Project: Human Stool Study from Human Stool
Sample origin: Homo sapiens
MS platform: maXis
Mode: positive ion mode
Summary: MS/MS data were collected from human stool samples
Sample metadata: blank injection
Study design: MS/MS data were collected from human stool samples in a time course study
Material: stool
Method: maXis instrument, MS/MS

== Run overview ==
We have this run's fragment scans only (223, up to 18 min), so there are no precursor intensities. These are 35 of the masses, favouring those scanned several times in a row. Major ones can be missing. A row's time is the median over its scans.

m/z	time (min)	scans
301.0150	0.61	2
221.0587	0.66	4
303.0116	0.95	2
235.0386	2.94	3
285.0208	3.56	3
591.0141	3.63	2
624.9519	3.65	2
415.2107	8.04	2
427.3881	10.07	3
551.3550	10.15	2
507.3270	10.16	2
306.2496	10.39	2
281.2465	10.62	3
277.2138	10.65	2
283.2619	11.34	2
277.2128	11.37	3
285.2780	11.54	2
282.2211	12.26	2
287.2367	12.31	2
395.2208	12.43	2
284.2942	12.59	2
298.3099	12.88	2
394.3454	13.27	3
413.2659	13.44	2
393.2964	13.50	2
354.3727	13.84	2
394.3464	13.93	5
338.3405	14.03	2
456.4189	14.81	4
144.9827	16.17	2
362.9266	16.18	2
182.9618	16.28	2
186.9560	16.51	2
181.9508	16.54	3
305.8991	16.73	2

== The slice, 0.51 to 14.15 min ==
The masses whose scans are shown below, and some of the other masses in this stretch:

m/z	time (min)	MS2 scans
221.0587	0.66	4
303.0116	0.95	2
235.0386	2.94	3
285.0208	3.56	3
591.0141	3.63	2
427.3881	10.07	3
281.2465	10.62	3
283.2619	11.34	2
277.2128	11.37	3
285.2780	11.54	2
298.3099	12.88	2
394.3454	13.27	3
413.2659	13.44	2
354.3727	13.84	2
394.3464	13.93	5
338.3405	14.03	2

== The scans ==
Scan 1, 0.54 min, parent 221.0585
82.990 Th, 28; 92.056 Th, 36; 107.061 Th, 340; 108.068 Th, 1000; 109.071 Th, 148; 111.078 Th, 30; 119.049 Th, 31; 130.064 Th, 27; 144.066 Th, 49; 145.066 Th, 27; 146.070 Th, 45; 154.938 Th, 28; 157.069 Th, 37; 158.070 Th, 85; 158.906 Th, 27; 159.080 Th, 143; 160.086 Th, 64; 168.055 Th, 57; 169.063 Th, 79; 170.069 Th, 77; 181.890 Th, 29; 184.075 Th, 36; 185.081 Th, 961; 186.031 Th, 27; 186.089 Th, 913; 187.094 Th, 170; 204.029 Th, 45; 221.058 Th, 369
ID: Likely formula C10H9ClN4 ([M+H]+, ion C10H10ClN4+). Confidence 0.92.
Candidates for C10H9ClN4 [M+H]+, with the chance of each:
0.28 4-N-(6-chloropyridazin-3-yl)benzene-1,4-diamine, Nc1ccc(Nc2ccc(Cl)nn2)cc1
0.04 4-N-(5-chloropyrimidin-2-yl)benzene-1,4-diamine, Nc1ccc(Nc2ncc(Cl)cn2)cc1
0.03 Nc1ccc(Nc2nccc(Cl)n2)cc1 (in silico)
0.65 something else
Fragment ions:
221.058 C10H10ClN4+ (precursor)
185.081 C10H9N4+ loss of HCl
160.086 C9H10N3+ loss of CClN
158.070 C9H8N3+ loss of CH2ClN
146.070 C8H8N3+ loss of C2H2ClN
107.061 C6H7N2+

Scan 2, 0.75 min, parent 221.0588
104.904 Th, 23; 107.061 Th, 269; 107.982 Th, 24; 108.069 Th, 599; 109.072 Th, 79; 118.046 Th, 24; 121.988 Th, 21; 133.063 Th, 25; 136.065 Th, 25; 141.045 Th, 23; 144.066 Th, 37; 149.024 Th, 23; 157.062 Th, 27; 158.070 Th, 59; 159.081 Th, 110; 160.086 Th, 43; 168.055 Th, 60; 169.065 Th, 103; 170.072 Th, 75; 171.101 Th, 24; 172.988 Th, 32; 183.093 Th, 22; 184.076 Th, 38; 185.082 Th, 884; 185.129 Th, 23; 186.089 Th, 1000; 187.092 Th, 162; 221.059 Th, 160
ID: Likely formula C10H9ClN4 ([M+H]+, ion C10H10ClN4+). Confidence 0.93.
Candidates for C10H9ClN4 [M+H]+, with the chance of each:
0.29 4-N-(6-chloropyridazin-3-yl)benzene-1,4-diamine, Nc1ccc(Nc2ccc(Cl)nn2)cc1
0.04 4-N-(5-chloropyrimidin-2-yl)benzene-1,4-diamine, Nc1ccc(Nc2ncc(Cl)cn2)cc1
0.03 Nc1ccc(Nc2nccc(Cl)n2)cc1 (in silico)
0.64 something else
Fragment ions:
221.059 C10H10ClN4+ (precursor)
185.082 C10H9N4+ loss of HCl
170.072 C10H8N3+ loss of H2ClN
158.070 C9H8N3+ loss of CH2ClN
107.061 C6H7N2+

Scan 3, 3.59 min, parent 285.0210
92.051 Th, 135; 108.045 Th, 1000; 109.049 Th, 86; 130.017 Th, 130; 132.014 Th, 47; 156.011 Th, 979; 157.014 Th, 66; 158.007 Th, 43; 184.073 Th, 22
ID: [M+H]+ of C10H9ClN4O2S: Sulfachloropyridazine, Nc1ccc(S(=O)(=O)Nc2ccc(Cl)nn2)cc1. Confidence 0.90. Likely class: Benzene and substituted derivatives.
Candidates for C10H9ClN4O2S [M+H]+, with the chance of each:
0.90 Sulfachloropyridazine, Nc1ccc(S(=O)(=O)Nc2ccc(Cl)nn2)cc1
0.04 Sulfaclozine, Nc1ccc(S(=O)(=O)Nc2cncc(Cl)n2)cc1
0.06 something else
Fragment ions:
156.011 C6H6NO2S+ (*S(=O)(=O)c1ccc(N)cc1)
130.017 C4H5ClN3+ (*Nc1ccc(Cl)nn1)
108.045 C6H6NO+
92.051 C6H6N+ (*c1ccc(N)cc1)

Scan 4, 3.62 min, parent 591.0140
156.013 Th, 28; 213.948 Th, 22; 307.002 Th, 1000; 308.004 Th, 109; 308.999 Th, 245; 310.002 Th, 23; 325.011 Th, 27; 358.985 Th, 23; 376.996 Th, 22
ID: Appears at about the same time as scan 3, and together they fit one molecule, C10H9ClN4O2S, as [M+H]+ there and [2M+Na]+ here. The ion is then C20H18Cl2N8NaO4S2+.

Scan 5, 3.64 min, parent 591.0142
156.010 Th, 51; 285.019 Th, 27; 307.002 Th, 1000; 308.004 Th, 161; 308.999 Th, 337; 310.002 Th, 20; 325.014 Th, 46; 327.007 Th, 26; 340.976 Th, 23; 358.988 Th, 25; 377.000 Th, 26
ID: Elutes with scan 3, and together they fit one molecule, C10H9ClN4O2S, as [M+H]+ there and [2M+Na]+ here. That would make the ion C20H18Cl2N8NaO4S2+.

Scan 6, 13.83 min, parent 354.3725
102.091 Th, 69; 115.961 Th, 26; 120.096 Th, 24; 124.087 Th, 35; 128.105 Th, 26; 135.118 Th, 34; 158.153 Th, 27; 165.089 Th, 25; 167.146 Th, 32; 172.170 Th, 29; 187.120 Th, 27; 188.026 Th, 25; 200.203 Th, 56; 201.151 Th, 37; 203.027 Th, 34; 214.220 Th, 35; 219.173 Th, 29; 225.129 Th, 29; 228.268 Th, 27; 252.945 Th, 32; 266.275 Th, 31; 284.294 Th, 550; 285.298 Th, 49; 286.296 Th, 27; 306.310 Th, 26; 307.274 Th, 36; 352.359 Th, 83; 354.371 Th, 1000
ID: Likely formula C23H47NO ([M+H]+, ion C23H48NO+). Confidence 0.92.
Candidates for C23H47NO [M+H]+, with the chance of each:
0.05 amylamine-C18:0, CCCCCCCCCCCCCCCCCC(=O)NCCCCC
0.04 N-(3-methylbutyl)octadecanamide, CCCCCCCCCCCCCCCCCC(=O)NCCC(C)C
0.03 N-octadecylpentanamide, CCCCCCCCCCCCCCCCCCNC(=O)CCCC
0.88 something else
Fragment ions:
354.371 C23H48NO+ (precursor)
284.294 C18H38NO+ loss of C5H10
228.268 C15H34N+
200.203 C12H26NO+
172.170 C10H22NO+
158.153 C9H20NO+
135.118 C10H15+
102.091 C5H12NO+

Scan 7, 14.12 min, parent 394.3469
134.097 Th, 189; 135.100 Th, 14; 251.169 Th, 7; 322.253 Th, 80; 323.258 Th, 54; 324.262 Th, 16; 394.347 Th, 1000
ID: Formula C28H43N, ion [M+H]+. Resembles DODPA (CC(C)(C)CC(C)(C)c1ccc(Nc2ccc(C(C)(C)CC(C)(C)C)cc2)cc1) but not peak for peak; possibly an isomer.
Fragment ions:
394.347 C28H44N+ (precursor)
322.253 C23H32N+ loss of C5H12
134.097 C9H12N+

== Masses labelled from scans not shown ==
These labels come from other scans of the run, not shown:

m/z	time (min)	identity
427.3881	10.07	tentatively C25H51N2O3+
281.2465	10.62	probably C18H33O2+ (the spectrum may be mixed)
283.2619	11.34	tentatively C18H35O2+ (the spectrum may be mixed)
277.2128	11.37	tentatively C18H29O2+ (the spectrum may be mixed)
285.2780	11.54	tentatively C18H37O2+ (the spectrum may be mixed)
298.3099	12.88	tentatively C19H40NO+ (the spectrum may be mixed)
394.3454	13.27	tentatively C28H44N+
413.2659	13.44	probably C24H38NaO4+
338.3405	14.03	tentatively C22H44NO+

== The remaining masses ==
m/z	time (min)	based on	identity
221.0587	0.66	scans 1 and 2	probably C10H9ClN4 [M+H]+
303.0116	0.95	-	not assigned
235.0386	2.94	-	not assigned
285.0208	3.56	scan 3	Sulfachloropyridazine, C10H9ClN4O2S [M+H]+, often an added standard
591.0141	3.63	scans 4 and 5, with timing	probably [2M+Na]+ of the molecule that gives 285.0208 (Sulfachloropyridazine), often an added standard
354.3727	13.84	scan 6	probably C23H47NO [M+H]+
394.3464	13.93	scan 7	tentatively DODPA or an isomer, C28H43N [M+H]+, usually a lab contaminant

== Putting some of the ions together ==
- At 3.56 min, 2 masses probably come from one molecule, Sulfachloropyridazine (C10H9ClN4O2S), often an added standard: 285.0208 [M+H]+ and 591.0141 [2M+Na]+.